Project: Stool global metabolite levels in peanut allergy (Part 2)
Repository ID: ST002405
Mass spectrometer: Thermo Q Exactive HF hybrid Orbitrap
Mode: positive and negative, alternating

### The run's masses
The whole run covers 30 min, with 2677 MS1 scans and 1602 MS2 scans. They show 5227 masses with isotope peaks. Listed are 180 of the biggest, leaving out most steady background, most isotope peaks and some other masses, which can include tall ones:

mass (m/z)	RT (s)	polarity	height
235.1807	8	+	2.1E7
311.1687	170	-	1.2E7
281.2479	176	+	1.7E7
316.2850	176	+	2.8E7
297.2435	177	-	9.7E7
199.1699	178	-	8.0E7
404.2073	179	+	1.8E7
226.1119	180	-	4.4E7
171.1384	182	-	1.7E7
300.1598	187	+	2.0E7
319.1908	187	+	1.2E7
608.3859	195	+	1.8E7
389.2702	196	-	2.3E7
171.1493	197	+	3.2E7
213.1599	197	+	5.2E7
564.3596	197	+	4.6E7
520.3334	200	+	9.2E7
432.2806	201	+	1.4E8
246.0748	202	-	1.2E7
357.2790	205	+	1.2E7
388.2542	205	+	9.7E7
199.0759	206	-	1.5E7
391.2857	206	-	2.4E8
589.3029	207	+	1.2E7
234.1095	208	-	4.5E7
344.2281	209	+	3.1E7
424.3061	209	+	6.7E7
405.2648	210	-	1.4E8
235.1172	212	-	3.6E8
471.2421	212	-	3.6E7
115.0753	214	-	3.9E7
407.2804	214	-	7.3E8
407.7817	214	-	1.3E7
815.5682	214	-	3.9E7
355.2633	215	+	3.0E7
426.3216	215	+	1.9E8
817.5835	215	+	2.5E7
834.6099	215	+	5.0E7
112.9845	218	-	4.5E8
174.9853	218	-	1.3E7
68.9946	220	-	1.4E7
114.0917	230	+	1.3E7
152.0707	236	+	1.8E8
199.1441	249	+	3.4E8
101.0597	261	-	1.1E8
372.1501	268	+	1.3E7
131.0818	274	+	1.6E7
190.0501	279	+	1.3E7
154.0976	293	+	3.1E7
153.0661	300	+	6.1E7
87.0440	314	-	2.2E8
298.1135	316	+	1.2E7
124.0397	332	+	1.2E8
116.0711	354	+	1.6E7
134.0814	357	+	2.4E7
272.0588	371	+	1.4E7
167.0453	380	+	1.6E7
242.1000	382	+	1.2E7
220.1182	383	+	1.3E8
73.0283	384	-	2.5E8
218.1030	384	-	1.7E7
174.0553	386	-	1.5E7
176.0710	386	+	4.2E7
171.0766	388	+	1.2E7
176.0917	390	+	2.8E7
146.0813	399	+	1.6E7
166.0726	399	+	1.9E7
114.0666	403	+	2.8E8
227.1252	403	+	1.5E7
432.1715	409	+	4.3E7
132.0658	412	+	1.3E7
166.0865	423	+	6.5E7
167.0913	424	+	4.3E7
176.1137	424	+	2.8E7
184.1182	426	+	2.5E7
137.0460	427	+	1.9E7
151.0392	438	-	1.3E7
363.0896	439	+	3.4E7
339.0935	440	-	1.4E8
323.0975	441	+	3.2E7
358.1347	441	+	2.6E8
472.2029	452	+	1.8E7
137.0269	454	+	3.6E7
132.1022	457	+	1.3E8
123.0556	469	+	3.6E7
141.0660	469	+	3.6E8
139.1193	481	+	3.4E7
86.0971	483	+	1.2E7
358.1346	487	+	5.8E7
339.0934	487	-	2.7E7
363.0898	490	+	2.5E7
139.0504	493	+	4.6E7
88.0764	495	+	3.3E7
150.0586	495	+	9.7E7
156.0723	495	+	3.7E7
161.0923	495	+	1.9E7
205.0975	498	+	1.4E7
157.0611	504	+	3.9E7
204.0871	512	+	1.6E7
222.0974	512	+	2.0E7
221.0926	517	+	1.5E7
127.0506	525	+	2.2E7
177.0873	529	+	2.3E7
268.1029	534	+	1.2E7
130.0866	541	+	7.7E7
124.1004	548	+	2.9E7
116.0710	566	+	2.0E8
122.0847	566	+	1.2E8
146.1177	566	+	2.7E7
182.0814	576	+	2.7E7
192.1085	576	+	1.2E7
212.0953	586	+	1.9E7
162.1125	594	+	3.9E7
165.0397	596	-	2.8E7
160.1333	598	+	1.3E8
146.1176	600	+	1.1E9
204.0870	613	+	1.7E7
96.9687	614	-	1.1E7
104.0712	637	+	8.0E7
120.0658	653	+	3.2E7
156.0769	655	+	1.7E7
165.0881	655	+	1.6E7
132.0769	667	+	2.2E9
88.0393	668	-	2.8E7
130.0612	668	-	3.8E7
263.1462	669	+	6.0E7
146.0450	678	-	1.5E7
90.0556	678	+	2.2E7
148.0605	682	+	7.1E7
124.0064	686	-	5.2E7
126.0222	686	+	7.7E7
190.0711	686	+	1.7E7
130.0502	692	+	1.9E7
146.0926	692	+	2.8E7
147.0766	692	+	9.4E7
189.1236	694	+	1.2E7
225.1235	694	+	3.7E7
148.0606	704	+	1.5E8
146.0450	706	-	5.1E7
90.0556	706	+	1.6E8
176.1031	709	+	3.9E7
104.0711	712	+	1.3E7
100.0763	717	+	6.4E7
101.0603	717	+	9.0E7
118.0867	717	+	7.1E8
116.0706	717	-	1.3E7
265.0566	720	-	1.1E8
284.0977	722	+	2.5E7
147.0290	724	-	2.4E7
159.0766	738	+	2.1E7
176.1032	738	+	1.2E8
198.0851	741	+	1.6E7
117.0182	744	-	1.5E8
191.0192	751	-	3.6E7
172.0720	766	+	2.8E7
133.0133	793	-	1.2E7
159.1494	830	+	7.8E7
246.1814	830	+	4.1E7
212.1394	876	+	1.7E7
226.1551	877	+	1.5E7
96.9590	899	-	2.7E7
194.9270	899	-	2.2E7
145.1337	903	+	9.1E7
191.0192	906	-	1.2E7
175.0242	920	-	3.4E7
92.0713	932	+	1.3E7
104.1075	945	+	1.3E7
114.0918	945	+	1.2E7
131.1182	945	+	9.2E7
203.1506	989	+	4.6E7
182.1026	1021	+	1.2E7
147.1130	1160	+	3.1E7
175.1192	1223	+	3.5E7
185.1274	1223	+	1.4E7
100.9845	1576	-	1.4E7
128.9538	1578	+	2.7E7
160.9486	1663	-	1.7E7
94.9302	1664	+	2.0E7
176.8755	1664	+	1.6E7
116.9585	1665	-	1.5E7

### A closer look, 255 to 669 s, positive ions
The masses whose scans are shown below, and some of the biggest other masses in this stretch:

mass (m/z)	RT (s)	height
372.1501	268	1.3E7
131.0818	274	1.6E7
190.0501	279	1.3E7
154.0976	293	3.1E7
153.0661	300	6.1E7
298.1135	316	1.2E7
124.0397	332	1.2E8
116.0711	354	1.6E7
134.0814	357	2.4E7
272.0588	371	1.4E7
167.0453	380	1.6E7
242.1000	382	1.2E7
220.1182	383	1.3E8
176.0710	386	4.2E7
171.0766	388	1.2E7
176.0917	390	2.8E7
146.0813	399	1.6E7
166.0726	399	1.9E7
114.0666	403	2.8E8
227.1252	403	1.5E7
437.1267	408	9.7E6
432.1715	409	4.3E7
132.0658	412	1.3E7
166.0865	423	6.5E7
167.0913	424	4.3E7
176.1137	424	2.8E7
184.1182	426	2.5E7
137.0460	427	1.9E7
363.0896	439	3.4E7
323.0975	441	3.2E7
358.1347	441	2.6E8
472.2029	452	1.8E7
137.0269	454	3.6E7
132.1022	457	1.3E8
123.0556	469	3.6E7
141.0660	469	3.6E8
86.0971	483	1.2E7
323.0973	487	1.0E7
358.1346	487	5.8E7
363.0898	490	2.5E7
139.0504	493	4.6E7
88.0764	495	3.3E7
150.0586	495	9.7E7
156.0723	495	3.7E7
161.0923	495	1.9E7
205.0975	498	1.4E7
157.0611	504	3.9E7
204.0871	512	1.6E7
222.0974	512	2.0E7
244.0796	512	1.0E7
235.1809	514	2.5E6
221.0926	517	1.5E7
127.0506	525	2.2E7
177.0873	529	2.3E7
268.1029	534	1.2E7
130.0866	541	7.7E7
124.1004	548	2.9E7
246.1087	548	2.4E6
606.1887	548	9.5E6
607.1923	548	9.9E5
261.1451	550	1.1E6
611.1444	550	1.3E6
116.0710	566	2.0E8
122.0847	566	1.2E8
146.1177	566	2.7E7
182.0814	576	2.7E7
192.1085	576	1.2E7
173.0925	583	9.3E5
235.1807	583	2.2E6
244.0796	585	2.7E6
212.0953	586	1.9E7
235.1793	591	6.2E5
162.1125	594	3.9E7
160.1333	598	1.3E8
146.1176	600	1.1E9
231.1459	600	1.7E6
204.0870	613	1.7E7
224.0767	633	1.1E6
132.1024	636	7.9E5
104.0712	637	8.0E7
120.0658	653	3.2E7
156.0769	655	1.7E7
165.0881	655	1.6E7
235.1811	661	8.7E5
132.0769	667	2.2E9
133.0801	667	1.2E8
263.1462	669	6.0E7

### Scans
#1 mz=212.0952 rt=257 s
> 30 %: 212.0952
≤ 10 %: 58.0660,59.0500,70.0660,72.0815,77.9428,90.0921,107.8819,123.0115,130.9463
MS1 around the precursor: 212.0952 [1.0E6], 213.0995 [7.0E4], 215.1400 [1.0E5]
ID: The ion is C7H18NO4S+. Confidence 1.00.
Peak assignments:
- m/z 58.0660 C3H8N+ (C4H10O4S lost)
- m/z 59.0500 C3H7O+ (C4H11NO3S lost)
- m/z 70.0660 C4H8N+
- m/z 72.0815 C4H10N+ (C3H8O4S lost)
- m/z 90.0921 C4H12NO+ (C3H6O3S lost)
- m/z 123.0115 C3H7O3S+ (C4H11NO lost)
- m/z 212.0952 precursor

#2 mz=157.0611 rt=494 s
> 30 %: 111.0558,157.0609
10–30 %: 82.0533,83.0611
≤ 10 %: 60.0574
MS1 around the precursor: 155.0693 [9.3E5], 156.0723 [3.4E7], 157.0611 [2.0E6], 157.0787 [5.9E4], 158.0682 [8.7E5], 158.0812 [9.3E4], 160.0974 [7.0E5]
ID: Likely O=C(O)C(O)Cc1c[nH]cn1 (C6H8N2O3, [M+H]+). Confidence 0.81. Likely class: Azoles.
Peak assignments:
- m/z 83.0611 C4H7N2+ (C2H2O3 lost)
- m/z 111.0558 C5H7N2O+ (CH2O2 lost)
- m/z 157.0609 precursor
Possible structures for C6H8N2O3 [M+H]+ (probability):
- O=C(O)C(O)Cc1c[nH]cn1 (81%)
- not listed (19%)

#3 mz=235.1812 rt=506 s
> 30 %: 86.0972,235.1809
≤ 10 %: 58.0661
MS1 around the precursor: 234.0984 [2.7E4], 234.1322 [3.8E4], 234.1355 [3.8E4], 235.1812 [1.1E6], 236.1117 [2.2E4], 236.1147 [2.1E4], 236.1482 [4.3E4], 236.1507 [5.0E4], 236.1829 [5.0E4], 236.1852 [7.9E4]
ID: Likely formula C14H22N2O ([M+H]+, ion C14H23N2O+). Confidence 0.99.
Peak assignments:
- m/z 58.0661 C3H8N+ (C11H15NO lost)
- m/z 86.0972 C5H12N+ (C9H11NO lost)
- m/z 235.1809 precursor

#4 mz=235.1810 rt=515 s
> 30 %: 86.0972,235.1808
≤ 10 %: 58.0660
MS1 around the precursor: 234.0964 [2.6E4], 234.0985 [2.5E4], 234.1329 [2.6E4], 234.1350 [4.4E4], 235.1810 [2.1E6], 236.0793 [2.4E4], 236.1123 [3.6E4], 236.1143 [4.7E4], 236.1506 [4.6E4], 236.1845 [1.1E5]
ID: Likely formula C14H22N2O ([M+H]+, ion C14H23N2O+). Confidence 0.99.
Peak assignments:
- m/z 58.0660 C3H8N+ (C11H15NO lost)
- m/z 86.0972 C5H12N+ (C9H11NO lost)
- m/z 235.1808 precursor

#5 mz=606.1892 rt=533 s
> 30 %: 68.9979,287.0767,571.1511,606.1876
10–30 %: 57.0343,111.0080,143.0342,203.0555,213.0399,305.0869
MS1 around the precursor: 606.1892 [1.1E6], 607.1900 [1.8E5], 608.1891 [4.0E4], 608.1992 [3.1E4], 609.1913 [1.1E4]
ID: Likely formula C21H32O19 ([M+NH4]+, ion C21H36NO19+). Confidence 0.98. Likely class: Carboxylic acids and derivatives.
Peak assignments:
- m/z 57.0343 C3H5O+
- m/z 68.9979 C3HO2+
- m/z 111.0080 C5H3O3+
- m/z 143.0342 C6H7O4+
- m/z 203.0555 C8H11O6+
- m/z 213.0399 C9H9O6+
- m/z 287.0767 C12H15O8+
- m/z 305.0869 C12H17O9+
- m/z 571.1511 C21H31O18+ (H2O + NH3 lost)
- m/z 606.1876 precursor
Possible structures for C21H32O19 [M+NH4]+ (probability):
- O=C(CC(O)(CC(=O)OCC(O)COC(=O)CC(O)(CC(=O)OCC(O)CO)C(=O)O)C(=O)O)OCC(O)CO (in silico) (17%)
- O=C(O)CC(O)(CC(=O)OCC(O)COC(=O)CC(O)(CC(=O)OCC(O)CO)C(=O)O)C(=O)OCC(O)CO (in silico) (3%)
- not listed (80%)

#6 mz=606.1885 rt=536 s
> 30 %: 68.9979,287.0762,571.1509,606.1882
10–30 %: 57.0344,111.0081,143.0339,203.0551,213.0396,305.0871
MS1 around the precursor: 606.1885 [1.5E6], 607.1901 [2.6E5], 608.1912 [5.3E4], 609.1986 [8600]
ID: Likely formula C21H32O19 ([M+NH4]+, ion C21H36NO19+). Confidence 0.98. Likely class: Carboxylic acids and derivatives.
Peak assignments:
- m/z 57.0344 C3H5O+
- m/z 68.9979 C3HO2+
- m/z 111.0081 C5H3O3+
- m/z 143.0339 C6H7O4+
- m/z 203.0551 C8H11O6+
- m/z 213.0396 C9H9O6+
- m/z 287.0762 C12H15O8+
- m/z 305.0871 C12H17O9+
- m/z 571.1509 C21H31O18+ (H2O + NH3 lost)
- m/z 606.1882 precursor
Possible structures for C21H32O19 [M+NH4]+ (probability):
- O=C(CC(O)(CC(=O)OCC(O)COC(=O)CC(O)(CC(=O)OCC(O)CO)C(=O)O)C(=O)O)OCC(O)CO (in silico) (17%)
- O=C(O)CC(O)(CC(=O)OCC(O)COC(=O)CC(O)(CC(=O)OCC(O)CO)C(=O)O)C(=O)OCC(O)CO (in silico) (3%)
- not listed (80%)

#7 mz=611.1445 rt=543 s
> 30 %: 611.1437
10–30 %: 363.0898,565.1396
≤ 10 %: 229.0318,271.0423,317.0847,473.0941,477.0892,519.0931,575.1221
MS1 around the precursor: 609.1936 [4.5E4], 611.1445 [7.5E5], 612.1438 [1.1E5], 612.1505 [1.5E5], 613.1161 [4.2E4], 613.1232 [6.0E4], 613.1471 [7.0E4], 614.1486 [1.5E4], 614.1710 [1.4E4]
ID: Appears at about the same time as scan 5, and together they fit one molecule, C21H32O19, as [M+NH4]+ there and [M+Na]+ here. The ion is then C21H32NaO19+.
Peak assignments:
- m/z 229.0318 C7H10NaO7+
- m/z 271.0423 C9H12NaO8+
- m/z 317.0847 C11H18NaO9+
- m/z 363.0898 C12H20NaO11+
- m/z 473.0941 C19H21O14+
- m/z 477.0892 C18H21O15+
- m/z 565.1396 C20H30NaO17+ (CH2O2 lost)
- m/z 611.1437 precursor

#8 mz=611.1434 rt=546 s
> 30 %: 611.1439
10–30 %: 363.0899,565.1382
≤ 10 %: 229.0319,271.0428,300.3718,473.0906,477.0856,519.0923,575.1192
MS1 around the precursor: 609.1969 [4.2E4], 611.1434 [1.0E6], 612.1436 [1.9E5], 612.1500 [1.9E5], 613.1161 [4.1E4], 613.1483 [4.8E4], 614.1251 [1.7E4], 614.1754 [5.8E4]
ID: This mass peaks at the same time as that of scan 5, and together they fit one molecule, C21H32O19, as [M+NH4]+ there and [M+Na]+ here. The ion is then C21H32NaO19+.
Peak assignments:
- m/z 229.0319 C7H10NaO7+
- m/z 271.0428 C9H12NaO8+
- m/z 363.0899 C12H20NaO11+
- m/z 473.0906 C17H22NaO14+ (C4H10O5 lost)
- m/z 477.0856 C16H22NaO15+ (C5H10O4 lost)
- m/z 565.1382 C20H30NaO17+ (CH2O2 lost)
- m/z 611.1439 precursor

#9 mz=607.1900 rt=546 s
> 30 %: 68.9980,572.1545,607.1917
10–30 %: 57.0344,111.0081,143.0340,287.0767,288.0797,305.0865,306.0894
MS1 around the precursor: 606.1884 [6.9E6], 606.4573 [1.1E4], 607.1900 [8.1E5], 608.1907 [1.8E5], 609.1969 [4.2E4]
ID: Tentative composition C21H36NO19+. The selected precursor is its M+1 isotope peak. Confidence 0.70.

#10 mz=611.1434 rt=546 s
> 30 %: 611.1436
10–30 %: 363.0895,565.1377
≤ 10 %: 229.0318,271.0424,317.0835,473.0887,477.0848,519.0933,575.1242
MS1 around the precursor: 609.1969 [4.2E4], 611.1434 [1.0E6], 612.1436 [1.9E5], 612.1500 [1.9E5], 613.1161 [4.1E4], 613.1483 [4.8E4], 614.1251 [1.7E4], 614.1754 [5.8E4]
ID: This mass peaks at the same time as that of scan 5, and the two masses fit one molecule, C21H32O19, as [M+NH4]+ there and [M+Na]+ here. So this ion is probably C21H32NaO19+.
Peak assignments:
- m/z 229.0318 C7H10NaO7+
- m/z 271.0424 C9H12NaO8+
- m/z 363.0895 C12H20NaO11+
- m/z 477.0848 C16H22NaO15+ (C5H10O4 lost)
- m/z 565.1377 C20H30NaO17+ (CH2O2 lost)
- m/z 611.1436 precursor

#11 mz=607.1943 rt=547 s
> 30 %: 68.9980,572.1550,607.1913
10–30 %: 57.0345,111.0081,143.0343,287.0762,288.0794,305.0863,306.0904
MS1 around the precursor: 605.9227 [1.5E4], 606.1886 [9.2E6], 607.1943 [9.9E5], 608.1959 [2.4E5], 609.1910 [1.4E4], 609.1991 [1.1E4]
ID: Tentative composition C21H36NO19+. The selected precursor is its M+1 isotope peak. Confidence 0.62.

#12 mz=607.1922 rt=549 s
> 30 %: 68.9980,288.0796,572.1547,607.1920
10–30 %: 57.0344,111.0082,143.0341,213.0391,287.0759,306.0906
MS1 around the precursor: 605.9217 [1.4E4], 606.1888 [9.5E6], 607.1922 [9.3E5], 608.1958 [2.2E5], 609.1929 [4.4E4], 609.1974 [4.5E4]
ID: Likely formula C21H32O19 ([M+NH4]+, ion C21H36NO19+). Confidence 0.86. Likely class: Carboxylic acids and derivatives. The selected precursor is its M+1 isotope peak.

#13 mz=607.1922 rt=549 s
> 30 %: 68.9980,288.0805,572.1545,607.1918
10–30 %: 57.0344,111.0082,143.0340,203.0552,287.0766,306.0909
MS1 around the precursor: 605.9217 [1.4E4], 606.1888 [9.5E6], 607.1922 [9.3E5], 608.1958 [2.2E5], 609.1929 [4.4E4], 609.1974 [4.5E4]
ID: Likely formula C21H32O19 ([M+NH4]+, ion C21H36NO19+). Confidence 0.87. Likely class: Carboxylic acids and derivatives. The selected precursor is its M+1 isotope peak.

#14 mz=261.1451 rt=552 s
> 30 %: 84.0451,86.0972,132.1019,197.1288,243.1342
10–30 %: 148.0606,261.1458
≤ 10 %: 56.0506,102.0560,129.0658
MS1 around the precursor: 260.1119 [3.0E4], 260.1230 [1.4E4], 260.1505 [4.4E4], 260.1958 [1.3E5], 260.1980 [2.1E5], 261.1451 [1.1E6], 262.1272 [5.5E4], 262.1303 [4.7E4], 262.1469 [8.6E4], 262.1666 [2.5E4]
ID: Likely formula C11H20N2O5 ([M+H]+, ion C11H21N2O5+). Confidence 0.96. Likely class: Carboxylic acids and derivatives.
Peak assignments:
- m/z 56.0506 C3H6N+
- m/z 84.0451 C4H6NO+ (C7H15NO4 lost)
- m/z 86.0972 C5H12N+ (C6H9NO5 lost)
- m/z 102.0560 C4H8NO2+ (C7H13NO3 lost)
- m/z 132.1019 C6H14NO2+ (C5H7NO3 lost)
- m/z 148.0606 C5H10NO4+ (C6H11NO lost)
- m/z 197.1288 C10H17N2O2+ (CH2O2 + H2O lost)
- m/z 243.1342 C11H19N2O4+ (H2O lost)
- m/z 261.1458 precursor
Possible structures for C11H20N2O5 [M+H]+ (probability):
- glutamylisoleucine, CCC(C)C(NC(=O)C(N)CCC(=O)O)C(=O)O (43%)
- Glu-Leu, CC(C)CC(NC(=O)C(N)CCC(=O)O)C(=O)O (3%)
- gamma-Glu-Ile, CCC(C)C(NC(=O)CCC(N)C(=O)O)C(=O)O (3%)
- not listed (51%)

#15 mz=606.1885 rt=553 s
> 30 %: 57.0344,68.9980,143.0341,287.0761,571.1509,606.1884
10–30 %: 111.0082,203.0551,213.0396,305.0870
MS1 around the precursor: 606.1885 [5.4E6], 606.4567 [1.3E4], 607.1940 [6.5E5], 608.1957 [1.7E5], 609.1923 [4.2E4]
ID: Likely formula C21H32O19 ([M+NH4]+, ion C21H36NO19+). Confidence 0.98. Likely class: Carboxylic acids and derivatives.
Peak assignments:
- m/z 57.0344 C3H5O+
- m/z 68.9980 C3HO2+
- m/z 111.0082 C5H3O3+
- m/z 143.0341 C6H7O4+
- m/z 203.0551 C8H11O6+
- m/z 213.0396 C9H9O6+
- m/z 287.0761 C12H15O8+
- m/z 305.0870 C12H17O9+
- m/z 571.1509 C21H31O18+ (H2O + NH3 lost)
- m/z 606.1884 precursor
Possible structures for C21H32O19 [M+NH4]+ (probability):
- O=C(CC(O)(CC(=O)OCC(O)COC(=O)CC(O)(CC(=O)OCC(O)CO)C(=O)O)C(=O)O)OCC(O)CO (in silico) (17%)
- O=C(O)CC(O)(CC(=O)OCC(O)COC(=O)CC(O)(CC(=O)OCC(O)CO)C(=O)O)C(=O)OCC(O)CO (in silico) (3%)
- not listed (80%)

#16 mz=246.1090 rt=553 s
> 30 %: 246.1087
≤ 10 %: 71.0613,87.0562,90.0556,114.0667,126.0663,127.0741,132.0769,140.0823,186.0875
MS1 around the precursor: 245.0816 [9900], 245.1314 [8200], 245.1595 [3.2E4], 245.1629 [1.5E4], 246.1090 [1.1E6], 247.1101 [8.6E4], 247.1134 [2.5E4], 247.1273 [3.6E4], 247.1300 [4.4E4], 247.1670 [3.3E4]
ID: Tentative composition C9H16N3O5+. Confidence 0.54.
Peak assignments:
- m/z 71.0613 C3H7N2+ (C6H9NO5 lost)
- m/z 87.0562 C3H7N2O+ (C6H9NO4 lost)
- m/z 90.0556 C3H8NO2+ (C6H8N2O3 lost)
- m/z 114.0667 C4H8N3O+ (C5H8O4 lost)
- m/z 126.0663 C5H8N3O+ (C4H8O4 lost)
- m/z 132.0769 C4H10N3O2+ (C5H6O3 lost)
- m/z 140.0823 C6H10N3O+ (C3H6O4 lost)
- m/z 186.0875 C7H12N3O3+ (C2H4O2 lost)
- m/z 246.1087 precursor
Possible structures for C9H15N3O5 [M+H]+ (probability):
- CN(CC(=O)O)C(=N)NCCCC(=O)C(=O)O (in silico) (18%)
- not listed (82%)

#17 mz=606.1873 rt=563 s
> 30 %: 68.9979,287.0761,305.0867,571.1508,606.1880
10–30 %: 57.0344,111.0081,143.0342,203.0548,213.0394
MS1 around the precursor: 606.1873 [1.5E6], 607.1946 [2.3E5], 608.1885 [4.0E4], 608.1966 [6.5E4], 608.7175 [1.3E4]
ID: Likely formula C21H32O19 ([M+NH4]+, ion C21H36NO19+). Confidence 0.98. Likely class: Carboxylic acids and derivatives.
Peak assignments:
- m/z 57.0344 C3H5O+
- m/z 68.9979 C3HO2+
- m/z 111.0081 C5H3O3+
- m/z 143.0342 C6H7O4+
- m/z 203.0548 C8H11O6+
- m/z 213.0394 C9H9O6+
- m/z 287.0761 C12H15O8+
- m/z 305.0867 C12H17O9+
- m/z 571.1508 C21H31O18+ (H2O + NH3 lost)
- m/z 606.1880 precursor
Possible structures for C21H32O19 [M+NH4]+ (probability):
- O=C(CC(O)(CC(=O)OCC(O)COC(=O)CC(O)(CC(=O)OCC(O)CO)C(=O)O)C(=O)O)OCC(O)CO (in silico) (17%)
- O=C(O)CC(O)(CC(=O)OCC(O)COC(=O)CC(O)(CC(=O)OCC(O)CO)C(=O)O)C(=O)OCC(O)CO (in silico) (3%)
- not listed (80%)

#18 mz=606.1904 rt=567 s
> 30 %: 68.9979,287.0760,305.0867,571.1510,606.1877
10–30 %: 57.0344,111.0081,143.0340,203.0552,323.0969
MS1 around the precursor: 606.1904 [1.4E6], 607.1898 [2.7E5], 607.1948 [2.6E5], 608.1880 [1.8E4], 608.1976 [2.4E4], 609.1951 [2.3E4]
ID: Likely formula C21H32O19 ([M+NH4]+, ion C21H36NO19+). Confidence 0.98. Likely class: Carboxylic acids and derivatives.
Peak assignments:
- m/z 57.0344 C3H5O+
- m/z 68.9979 C3HO2+
- m/z 111.0081 C5H3O3+
- m/z 143.0340 C6H7O4+
- m/z 203.0552 C8H11O6+
- m/z 287.0760 C12H15O8+
- m/z 305.0867 C12H17O9+
- m/z 571.1510 C21H31O18+ (H2O + NH3 lost)
- m/z 606.1877 precursor
Possible structures for C21H32O19 [M+NH4]+ (probability):
- O=C(CC(O)(CC(=O)OCC(O)COC(=O)CC(O)(CC(=O)OCC(O)CO)C(=O)O)C(=O)O)OCC(O)CO (in silico) (17%)
- O=C(O)CC(O)(CC(=O)OCC(O)COC(=O)CC(O)(CC(=O)OCC(O)CO)C(=O)O)C(=O)OCC(O)CO (in silico) (3%)
- not listed (80%)

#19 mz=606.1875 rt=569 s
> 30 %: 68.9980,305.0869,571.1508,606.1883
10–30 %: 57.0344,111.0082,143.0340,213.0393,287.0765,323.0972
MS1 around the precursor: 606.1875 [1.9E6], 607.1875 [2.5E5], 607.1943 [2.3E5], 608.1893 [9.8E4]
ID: Likely formula C21H32O19 ([M+NH4]+, ion C21H36NO19+). Confidence 0.98. Likely class: Carboxylic acids and derivatives.
Peak assignments:
- m/z 57.0344 C3H5O+
- m/z 68.9980 C3HO2+
- m/z 111.0082 C5H3O3+
- m/z 143.0340 C6H7O4+
- m/z 213.0393 C9H9O6+
- m/z 287.0765 C12H15O8+
- m/z 305.0869 C12H17O9+
- m/z 323.0972 C12H19O10+
- m/z 571.1508 C21H31O18+ (H2O + NH3 lost)
- m/z 606.1883 precursor
Possible structures for C21H32O19 [M+NH4]+ (probability):
- O=C(CC(O)(CC(=O)OCC(O)COC(=O)CC(O)(CC(=O)OCC(O)CO)C(=O)O)C(=O)O)OCC(O)CO (in silico) (17%)
- O=C(O)CC(O)(CC(=O)OCC(O)COC(=O)CC(O)(CC(=O)OCC(O)CO)C(=O)O)C(=O)OCC(O)CO (in silico) (3%)
- not listed (80%)

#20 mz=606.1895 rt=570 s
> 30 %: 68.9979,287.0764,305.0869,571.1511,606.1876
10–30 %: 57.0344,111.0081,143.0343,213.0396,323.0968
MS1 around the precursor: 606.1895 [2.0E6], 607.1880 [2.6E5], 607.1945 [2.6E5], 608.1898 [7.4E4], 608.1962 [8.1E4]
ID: Likely formula C21H32O19 ([M+NH4]+, ion C21H36NO19+). Confidence 0.98. Likely class: Carboxylic acids and derivatives.
Peak assignments:
- m/z 57.0344 C3H5O+
- m/z 68.9979 C3HO2+
- m/z 111.0081 C5H3O3+
- m/z 143.0343 C6H7O4+
- m/z 213.0396 C9H9O6+
- m/z 287.0764 C12H15O8+
- m/z 305.0869 C12H17O9+
- m/z 571.1511 C21H31O18+ (H2O + NH3 lost)
- m/z 606.1876 precursor
Possible structures for C21H32O19 [M+NH4]+ (probability):
- O=C(CC(O)(CC(=O)OCC(O)COC(=O)CC(O)(CC(=O)OCC(O)CO)C(=O)O)C(=O)O)OCC(O)CO (in silico) (17%)
- O=C(O)CC(O)(CC(=O)OCC(O)COC(=O)CC(O)(CC(=O)OCC(O)CO)C(=O)O)C(=O)OCC(O)CO (in silico) (3%)
- not listed (80%)

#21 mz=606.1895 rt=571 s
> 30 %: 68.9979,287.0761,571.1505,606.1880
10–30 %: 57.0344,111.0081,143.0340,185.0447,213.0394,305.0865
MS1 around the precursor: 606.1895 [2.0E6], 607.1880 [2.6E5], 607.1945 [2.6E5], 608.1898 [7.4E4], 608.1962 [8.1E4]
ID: Likely formula C21H32O19 ([M+NH4]+, ion C21H36NO19+). Confidence 0.98. Likely class: Carboxylic acids and derivatives.
Peak assignments:
- m/z 57.0344 C3H5O+
- m/z 68.9979 C3HO2+
- m/z 111.0081 C5H3O3+
- m/z 143.0340 C6H7O4+
- m/z 185.0447 C8H9O5+
- m/z 213.0394 C9H9O6+
- m/z 287.0761 C12H15O8+
- m/z 305.0865 C12H17O9+
- m/z 571.1505 C21H31O18+ (H2O + NH3 lost)
- m/z 606.1880 precursor
Possible structures for C21H32O19 [M+NH4]+ (probability):
- O=C(CC(O)(CC(=O)OCC(O)COC(=O)CC(O)(CC(=O)OCC(O)CO)C(=O)O)C(=O)O)OCC(O)CO (in silico) (17%)
- O=C(O)CC(O)(CC(=O)OCC(O)COC(=O)CC(O)(CC(=O)OCC(O)CO)C(=O)O)C(=O)OCC(O)CO (in silico) (3%)
- not listed (80%)

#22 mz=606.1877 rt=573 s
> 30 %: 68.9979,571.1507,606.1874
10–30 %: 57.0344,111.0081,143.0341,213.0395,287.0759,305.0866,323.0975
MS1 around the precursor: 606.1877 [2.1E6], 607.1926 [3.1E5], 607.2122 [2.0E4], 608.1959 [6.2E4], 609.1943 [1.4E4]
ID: Likely formula C21H32O19 ([M+NH4]+, ion C21H36NO19+). Confidence 0.98. Likely class: Carboxylic acids and derivatives.
Peak assignments:
- m/z 57.0344 C3H5O+
- m/z 68.9979 C3HO2+
- m/z 111.0081 C5H3O3+
- m/z 143.0341 C6H7O4+
- m/z 213.0395 C9H9O6+
- m/z 287.0759 C12H15O8+
- m/z 305.0866 C12H17O9+
- m/z 323.0975 C12H19O10+
- m/z 571.1507 C21H31O18+ (H2O + NH3 lost)
- m/z 606.1874 precursor
Possible structures for C21H32O19 [M+NH4]+ (probability):
- O=C(CC(O)(CC(=O)OCC(O)COC(=O)CC(O)(CC(=O)OCC(O)CO)C(=O)O)C(=O)O)OCC(O)CO (in silico) (17%)
- O=C(O)CC(O)(CC(=O)OCC(O)COC(=O)CC(O)(CC(=O)OCC(O)CO)C(=O)O)C(=O)OCC(O)CO (in silico) (3%)
- not listed (80%)

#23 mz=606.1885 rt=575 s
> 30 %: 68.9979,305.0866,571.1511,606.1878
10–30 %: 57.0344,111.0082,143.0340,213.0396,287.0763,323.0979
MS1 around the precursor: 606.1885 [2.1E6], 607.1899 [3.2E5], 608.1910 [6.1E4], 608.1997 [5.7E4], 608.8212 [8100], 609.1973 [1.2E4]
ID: Likely formula C21H32O19 ([M+NH4]+, ion C21H36NO19+). Confidence 0.98. Likely class: Carboxylic acids and derivatives.
Peak assignments:
- m/z 57.0344 C3H5O+
- m/z 68.9979 C3HO2+
- m/z 111.0082 C5H3O3+
- m/z 143.0340 C6H7O4+
- m/z 213.0396 C9H9O6+
- m/z 287.0763 C12H15O8+
- m/z 305.0866 C12H17O9+
- m/z 323.0979 C12H19O10+
- m/z 571.1511 C21H31O18+ (H2O + NH3 lost)
- m/z 606.1878 precursor
Possible structures for C21H32O19 [M+NH4]+ (probability):
- O=C(CC(O)(CC(=O)OCC(O)COC(=O)CC(O)(CC(=O)OCC(O)CO)C(=O)O)C(=O)O)OCC(O)CO (in silico) (17%)
- O=C(O)CC(O)(CC(=O)OCC(O)COC(=O)CC(O)(CC(=O)OCC(O)CO)C(=O)O)C(=O)OCC(O)CO (in silico) (3%)
- not listed (80%)

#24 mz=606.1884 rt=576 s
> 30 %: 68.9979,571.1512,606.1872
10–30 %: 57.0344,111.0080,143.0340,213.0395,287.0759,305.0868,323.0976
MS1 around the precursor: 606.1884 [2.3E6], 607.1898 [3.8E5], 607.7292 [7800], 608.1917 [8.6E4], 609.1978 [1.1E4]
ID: Likely formula C21H32O19 ([M+NH4]+, ion C21H36NO19+). Confidence 0.98. Likely class: Carboxylic acids and derivatives.
Peak assignments:
- m/z 57.0344 C3H5O+
- m/z 68.9979 C3HO2+
- m/z 111.0080 C5H3O3+
- m/z 143.0340 C6H7O4+
- m/z 213.0395 C9H9O6+
- m/z 287.0759 C12H15O8+
- m/z 305.0868 C12H17O9+
- m/z 323.0976 C12H19O10+
- m/z 571.1512 C21H31O18+ (H2O + NH3 lost)
- m/z 606.1872 precursor
Possible structures for C21H32O19 [M+NH4]+ (probability):
- O=C(CC(O)(CC(=O)OCC(O)COC(=O)CC(O)(CC(=O)OCC(O)CO)C(=O)O)C(=O)O)OCC(O)CO (in silico) (17%)
- O=C(O)CC(O)(CC(=O)OCC(O)COC(=O)CC(O)(CC(=O)OCC(O)CO)C(=O)O)C(=O)OCC(O)CO (in silico) (3%)
- not listed (80%)

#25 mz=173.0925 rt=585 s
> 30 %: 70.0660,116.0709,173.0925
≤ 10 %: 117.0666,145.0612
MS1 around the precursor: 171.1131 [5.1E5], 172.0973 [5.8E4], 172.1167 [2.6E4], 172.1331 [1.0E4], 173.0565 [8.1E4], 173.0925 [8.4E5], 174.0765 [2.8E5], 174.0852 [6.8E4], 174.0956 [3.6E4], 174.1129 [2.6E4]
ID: [M+H]+ of C7H12N2O3: Glycyl-L-proline, NCC(=O)N1CCCC1C(=O)O, or an isomer much like it. Confidence 0.94. Likely class: Carboxylic acids and derivatives.
Peak assignments:
- m/z 70.0660 C4H8N+ (C3H5NO3 lost)
- m/z 116.0709 C5H10NO2+ (C2H3NO lost)
- m/z 117.0666 C4H9N2O2+ (C3H4O lost)
- m/z 173.0925 precursor

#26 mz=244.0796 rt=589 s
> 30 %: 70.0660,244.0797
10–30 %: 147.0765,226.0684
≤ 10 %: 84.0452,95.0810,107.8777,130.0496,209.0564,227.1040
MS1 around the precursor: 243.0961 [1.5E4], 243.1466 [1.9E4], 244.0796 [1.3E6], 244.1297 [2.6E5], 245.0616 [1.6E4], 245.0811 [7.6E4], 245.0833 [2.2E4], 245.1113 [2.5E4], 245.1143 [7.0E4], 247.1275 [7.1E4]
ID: Likely formula C8H15NO6 ([M+Na]+, ion C8H15NNaO6+). Confidence 0.93. Likely class: Organooxygen compounds. Another ion of the same compound would help confirm this.
Peak assignments:
- m/z 70.0660 C4H8N+ (C4H7NaO6 lost)
- m/z 84.0452 C4H6NO+ (C4H9NaO5 lost)
- m/z 130.0496 C5H8NO3+ (C3H7NaO3 lost)
- m/z 226.0684 C8H13NNaO5+ (H2O lost)
- m/z 244.0797 precursor

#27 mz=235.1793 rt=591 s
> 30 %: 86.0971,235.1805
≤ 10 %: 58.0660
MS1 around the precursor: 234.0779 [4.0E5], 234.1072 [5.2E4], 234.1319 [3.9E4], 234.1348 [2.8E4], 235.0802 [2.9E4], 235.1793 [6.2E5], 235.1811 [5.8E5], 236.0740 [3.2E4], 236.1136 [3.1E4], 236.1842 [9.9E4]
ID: Likely formula C14H22N2O ([M+H]+, ion C14H23N2O+). Confidence 0.99.
Peak assignments:
- m/z 58.0660 C3H8N+ (C11H15NO lost)
- m/z 86.0971 C5H12N+ (C9H11NO lost)
- m/z 235.1805 precursor

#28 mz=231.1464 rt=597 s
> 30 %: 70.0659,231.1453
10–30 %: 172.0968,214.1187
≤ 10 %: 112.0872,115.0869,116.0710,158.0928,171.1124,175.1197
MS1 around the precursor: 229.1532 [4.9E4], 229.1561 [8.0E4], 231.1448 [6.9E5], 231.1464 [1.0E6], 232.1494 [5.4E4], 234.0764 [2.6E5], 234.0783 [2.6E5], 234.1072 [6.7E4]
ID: Likely formula C9H18N4O3 ([M+H]+, ion C9H19N4O3+). Confidence 0.95. Likely class: Carboxylic acids and derivatives.
Peak assignments:
- m/z 70.0659 C4H8N+ (C5H11N3O3 lost)
- m/z 112.0872 C5H10N3+ (C4H9NO3 lost)
- m/z 115.0869 C5H11N2O+ (C4H8N2O2 lost)
- m/z 116.0710 C5H10NO2+ (C4H9N3O lost)
- m/z 158.0928 C6H12N3O2+ (C3H7NO lost)
- m/z 172.0968 C8H14NO3+ (CH5N3 lost)
- m/z 175.1197 C6H15N4O2+ (C3H4O lost)
- m/z 214.1187 C9H16N3O3+ (NH3 lost)
- m/z 231.1453 precursor

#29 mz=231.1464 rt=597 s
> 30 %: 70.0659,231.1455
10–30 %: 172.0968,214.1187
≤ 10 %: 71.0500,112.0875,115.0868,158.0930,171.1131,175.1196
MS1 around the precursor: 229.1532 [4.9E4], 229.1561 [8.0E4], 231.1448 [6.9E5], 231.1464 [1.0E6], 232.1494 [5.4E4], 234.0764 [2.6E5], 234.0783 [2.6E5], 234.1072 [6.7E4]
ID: Likely formula C9H18N4O3 ([M+H]+, ion C9H19N4O3+). Confidence 0.95. Likely class: Carboxylic acids and derivatives.
Peak assignments:
- m/z 70.0659 C4H8N+ (C5H11N3O3 lost)
- m/z 71.0500 C4H7O+ (C5H12N4O2 lost)
- m/z 112.0875 C5H10N3+ (C4H9NO3 lost)
- m/z 115.0868 C5H11N2O+ (C4H8N2O2 lost)
- m/z 158.0930 C6H12N3O2+ (C3H7NO lost)
- m/z 171.1131 C8H15N2O2+ (CH4N2O lost)
- m/z 172.0968 C8H14NO3+ (CH5N3 lost)
- m/z 175.1196 C6H15N4O2+ (C3H4O lost)
- m/z 214.1187 C9H16N3O3+ (NH3 lost)
- m/z 231.1455 precursor

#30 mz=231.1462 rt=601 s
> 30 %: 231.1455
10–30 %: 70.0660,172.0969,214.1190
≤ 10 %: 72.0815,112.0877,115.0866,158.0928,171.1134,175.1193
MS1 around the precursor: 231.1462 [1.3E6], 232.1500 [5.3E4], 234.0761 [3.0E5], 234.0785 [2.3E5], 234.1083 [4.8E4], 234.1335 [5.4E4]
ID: Likely formula C9H18N4O3 ([M+H]+, ion C9H19N4O3+). Confidence 0.94. Likely class: Carboxylic acids and derivatives.
Peak assignments:
- m/z 70.0660 C4H8N+ (C5H11N3O3 lost)
- m/z 72.0815 C4H10N+ (C5H9N3O3 lost)
- m/z 112.0877 C5H10N3+ (C4H9NO3 lost)
- m/z 115.0866 C5H11N2O+ (C4H8N2O2 lost)
- m/z 158.0928 C6H12N3O2+ (C3H7NO lost)
- m/z 171.1134 C8H15N2O2+ (CH4N2O lost)
- m/z 172.0969 C8H14NO3+ (CH5N3 lost)
- m/z 175.1193 C6H15N4O2+ (C3H4O lost)
- m/z 214.1190 C9H16N3O3+ (NH3 lost)
- m/z 231.1455 precursor

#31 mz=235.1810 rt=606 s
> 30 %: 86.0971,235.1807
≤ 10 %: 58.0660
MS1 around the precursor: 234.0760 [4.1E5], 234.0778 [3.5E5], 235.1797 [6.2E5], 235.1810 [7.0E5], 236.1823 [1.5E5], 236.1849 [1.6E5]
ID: Likely formula C14H22N2O ([M+H]+, ion C14H23N2O+). Confidence 0.99.
Peak assignments:
- m/z 58.0660 C3H8N+ (C11H15NO lost)
- m/z 86.0971 C5H12N+ (C9H11NO lost)
- m/z 235.1807 precursor

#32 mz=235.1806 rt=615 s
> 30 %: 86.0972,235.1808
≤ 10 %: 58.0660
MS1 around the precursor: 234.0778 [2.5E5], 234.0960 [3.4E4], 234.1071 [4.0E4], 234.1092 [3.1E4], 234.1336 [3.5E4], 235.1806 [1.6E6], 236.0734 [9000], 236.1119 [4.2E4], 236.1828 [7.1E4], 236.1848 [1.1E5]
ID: Likely formula C14H22N2O ([M+H]+, ion C14H23N2O+). Confidence 0.99.
Peak assignments:
- m/z 58.0660 C3H8N+ (C11H15NO lost)
- m/z 86.0972 C5H12N+ (C9H11NO lost)
- m/z 235.1808 precursor

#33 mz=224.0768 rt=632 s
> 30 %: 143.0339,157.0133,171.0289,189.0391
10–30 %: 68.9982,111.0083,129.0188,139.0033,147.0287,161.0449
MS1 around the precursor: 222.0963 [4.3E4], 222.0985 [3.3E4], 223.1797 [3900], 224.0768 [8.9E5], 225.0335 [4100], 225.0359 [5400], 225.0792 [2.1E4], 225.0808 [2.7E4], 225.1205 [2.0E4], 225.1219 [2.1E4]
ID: Likely formula C7H10O7 ([M+NH4]+, ion C7H14NO7+). Confidence 0.96. Likely class: Carboxylic acids and derivatives.
Peak assignments:
- m/z 68.9982 C3HO2+
- m/z 111.0083 C5H3O3+
- m/z 129.0188 C5H5O4+
- m/z 143.0339 C6H7O4+
- m/z 147.0287 C5H7O5+ (C2H7NO2 lost)
- m/z 157.0133 C6H5O5+
- m/z 161.0449 C6H9O5+ (CH5NO2 lost)
- m/z 171.0289 C7H7O5+ (2 H2O + NH3 lost)
- m/z 189.0391 C7H9O6+ (H2O + NH3 lost)

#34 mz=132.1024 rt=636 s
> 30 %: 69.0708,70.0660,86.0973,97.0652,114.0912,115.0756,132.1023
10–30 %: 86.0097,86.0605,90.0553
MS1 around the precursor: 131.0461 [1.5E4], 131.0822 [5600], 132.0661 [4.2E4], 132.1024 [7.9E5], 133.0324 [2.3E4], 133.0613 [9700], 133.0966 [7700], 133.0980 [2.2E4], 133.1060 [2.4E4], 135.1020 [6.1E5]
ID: Likely formula C6H13NO2 ([M+H]+, ion C6H14NO2+). Confidence 0.77.
Peak assignments:
- m/z 69.0708 C5H9+ (CH5NO2 lost)
- m/z 70.0660 C4H8N+ (C2H6O2 lost)
- m/z 86.0605 C4H8NO+ (C2H6O lost)
- m/z 86.0973 C5H12N+ (CH2O2 lost)
- m/z 90.0553 C3H8NO2+ (C3H6 lost)
- m/z 97.0652 C6H9O+ (H2O + NH3 lost)
- m/z 114.0912 C6H12NO+ (H2O lost)
- m/z 115.0756 C6H11O2+ (NH3 lost)
- m/z 132.1023 precursor
Possible structures for C6H13NO2 [M+H]+ (probability):
- 4-hydroxy-3-methylpentanamide, CC(O)C(C)CC(N)=O (7%)
- 2-hydroxy-3-methylpentanamide, CCC(C)C(O)C(N)=O (6%)
- not listed (87%)

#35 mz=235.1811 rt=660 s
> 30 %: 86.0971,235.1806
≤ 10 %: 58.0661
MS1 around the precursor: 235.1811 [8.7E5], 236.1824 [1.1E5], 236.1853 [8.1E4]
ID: Likely formula C14H22N2O ([M+H]+, ion C14H23N2O+). Confidence 0.99.
Peak assignments:
- m/z 58.0661 C3H8N+ (C11H15NO lost)
- m/z 86.0971 C5H12N+ (C9H11NO lost)
- m/z 235.1806 precursor

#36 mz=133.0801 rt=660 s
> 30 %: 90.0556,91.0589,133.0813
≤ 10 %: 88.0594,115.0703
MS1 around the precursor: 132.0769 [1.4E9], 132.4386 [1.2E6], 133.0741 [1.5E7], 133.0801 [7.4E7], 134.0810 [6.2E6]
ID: The ion is C4H10N3O2+. The selected precursor is its M+1 isotope peak.

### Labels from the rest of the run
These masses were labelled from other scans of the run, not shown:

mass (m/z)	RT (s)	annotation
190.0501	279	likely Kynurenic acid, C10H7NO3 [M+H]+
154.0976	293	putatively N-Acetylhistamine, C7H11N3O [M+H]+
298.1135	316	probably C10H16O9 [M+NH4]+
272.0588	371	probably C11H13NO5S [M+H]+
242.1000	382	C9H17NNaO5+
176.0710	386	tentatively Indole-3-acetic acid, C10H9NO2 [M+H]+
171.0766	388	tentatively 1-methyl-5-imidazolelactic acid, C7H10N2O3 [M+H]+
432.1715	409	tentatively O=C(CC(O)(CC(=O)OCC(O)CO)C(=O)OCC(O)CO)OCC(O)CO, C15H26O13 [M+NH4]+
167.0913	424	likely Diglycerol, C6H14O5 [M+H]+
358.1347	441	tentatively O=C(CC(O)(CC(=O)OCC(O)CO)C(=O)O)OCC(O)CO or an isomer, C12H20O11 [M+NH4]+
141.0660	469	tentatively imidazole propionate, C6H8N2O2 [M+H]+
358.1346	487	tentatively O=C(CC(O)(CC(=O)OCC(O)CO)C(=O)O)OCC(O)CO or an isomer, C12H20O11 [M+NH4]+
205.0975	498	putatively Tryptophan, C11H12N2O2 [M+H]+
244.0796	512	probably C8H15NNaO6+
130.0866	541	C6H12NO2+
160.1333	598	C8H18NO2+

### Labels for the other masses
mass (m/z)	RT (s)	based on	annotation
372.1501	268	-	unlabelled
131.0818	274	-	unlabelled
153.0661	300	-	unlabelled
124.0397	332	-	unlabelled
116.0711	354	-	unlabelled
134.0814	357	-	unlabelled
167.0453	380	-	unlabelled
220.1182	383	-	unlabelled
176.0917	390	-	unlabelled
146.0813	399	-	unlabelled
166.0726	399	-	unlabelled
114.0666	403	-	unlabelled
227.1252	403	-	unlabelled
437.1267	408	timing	probably [M+Na]+ of the molecule that gives 432.1715 (C15H26O13)
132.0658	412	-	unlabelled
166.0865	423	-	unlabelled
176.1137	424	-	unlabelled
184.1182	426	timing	probably [M+NH4]+ of the molecule that gives 167.0913 (likely Diglycerol)
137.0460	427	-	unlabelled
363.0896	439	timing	probably [M+Na]+ of the molecule that gives 358.1347 (tentatively O=C(CC(O)(CC(=O)OCC(O)CO)C(=O)O)OCC(O)CO or an isomer)
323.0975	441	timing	probably [M+H-H2O]+ of the molecule that gives 358.1347 (tentatively O=C(CC(O)(CC(=O)OCC(O)CO)C(=O)O)OCC(O)CO or an isomer)
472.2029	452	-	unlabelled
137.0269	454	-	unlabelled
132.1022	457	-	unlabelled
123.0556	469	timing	probably [M+H-H2O]+ of the molecule that gives 141.0660 (tentatively imidazole propionate)
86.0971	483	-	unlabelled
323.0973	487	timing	probably [M+H-H2O]+ of the molecule that gives 358.1346 (tentatively O=C(CC(O)(CC(=O)OCC(O)CO)C(=O)O)OCC(O)CO or an isomer)
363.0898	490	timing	probably [M+Na]+ of the molecule that gives 358.1346 (tentatively O=C(CC(O)(CC(=O)OCC(O)CO)C(=O)O)OCC(O)CO or an isomer)
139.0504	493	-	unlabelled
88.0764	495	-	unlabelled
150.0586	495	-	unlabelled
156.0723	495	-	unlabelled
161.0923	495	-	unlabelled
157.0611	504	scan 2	likely O=C(O)C(O)Cc1c[nH]cn1, C6H8N2O3 [M+H]+
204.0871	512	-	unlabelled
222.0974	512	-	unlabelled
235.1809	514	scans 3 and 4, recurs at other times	probably C14H22N2O [M+H]+ (perhaps background, or a peak's tail)
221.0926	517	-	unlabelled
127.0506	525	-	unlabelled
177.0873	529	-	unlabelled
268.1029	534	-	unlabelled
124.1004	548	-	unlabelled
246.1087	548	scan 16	tentatively C9H16N3O5+
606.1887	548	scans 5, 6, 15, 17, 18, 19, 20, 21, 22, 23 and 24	probably C21H32O19 [M+NH4]+
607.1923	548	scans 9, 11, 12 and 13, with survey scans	probably an isotope peak of 606.1887
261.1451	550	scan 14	probably C11H20N2O5 [M+H]+
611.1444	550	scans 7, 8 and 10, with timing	probably [M+Na]+ of the molecule that gives 606.1887 (C21H32O19)
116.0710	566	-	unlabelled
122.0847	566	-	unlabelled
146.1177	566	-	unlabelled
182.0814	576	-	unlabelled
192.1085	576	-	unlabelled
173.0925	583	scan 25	Glycyl-L-proline or an isomer, C7H12N2O3 [M+H]+
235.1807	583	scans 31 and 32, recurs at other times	probably C14H22N2O [M+H]+ (perhaps background, or a peak's tail)
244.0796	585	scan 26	probably C8H15NO6 [M+Na]+
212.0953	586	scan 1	C7H18NO4S+
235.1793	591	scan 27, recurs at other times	probably C14H22N2O [M+H]+ (perhaps background, or a peak's tail)
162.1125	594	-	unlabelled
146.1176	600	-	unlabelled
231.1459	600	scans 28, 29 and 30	probably C9H18N4O3 [M+H]+
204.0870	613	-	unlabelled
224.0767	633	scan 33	probably C7H10O7 [M+NH4]+
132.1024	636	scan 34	probably C6H13NO2 [M+H]+
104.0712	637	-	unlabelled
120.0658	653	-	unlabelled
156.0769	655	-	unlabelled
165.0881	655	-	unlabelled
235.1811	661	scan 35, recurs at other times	probably C14H22N2O [M+H]+ (perhaps background, or a peak's tail)
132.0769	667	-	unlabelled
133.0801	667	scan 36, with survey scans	probably an isotope peak of 132.0769
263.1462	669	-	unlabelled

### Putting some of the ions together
- At 409 s, 2 masses probably come from one molecule, tentatively O=C(CC(O)(CC(=O)OCC(O)CO)C(=O)OCC(O)CO)OCC(O)CO (C15H26O13): 432.1715 [M+NH4]+ and 437.1267 [M+Na]+.
- At 424 s, 2 masses probably come from one molecule, likely Diglycerol (C6H14O5): 167.0913 [M+H]+ and 184.1182 [M+NH4]+.
- At 441 s, 3 masses probably come from one molecule, tentatively O=C(CC(O)(CC(=O)OCC(O)CO)C(=O)O)OCC(O)CO or an isomer (C12H20O11): 358.1347 [M+NH4]+, 363.0896 [M+Na]+ and 323.0975 [M+H-H2O]+.
- At 469 s, 2 masses probably come from one molecule, tentatively imidazole propionate (C6H8N2O2): 141.0660 [M+H]+ and 123.0556 [M+H-H2O]+.
- At 487 s, 3 masses probably come from one molecule, tentatively O=C(CC(O)(CC(=O)OCC(O)CO)C(=O)O)OCC(O)CO or an isomer (C12H20O11): 358.1346 [M+NH4]+, 363.0898 [M+Na]+ and 323.0973 [M+H-H2O]+.
- At 548 s, 2 masses probably come from one molecule, C21H32O19: 606.1887 [M+NH4]+ and 611.1444 [M+Na]+.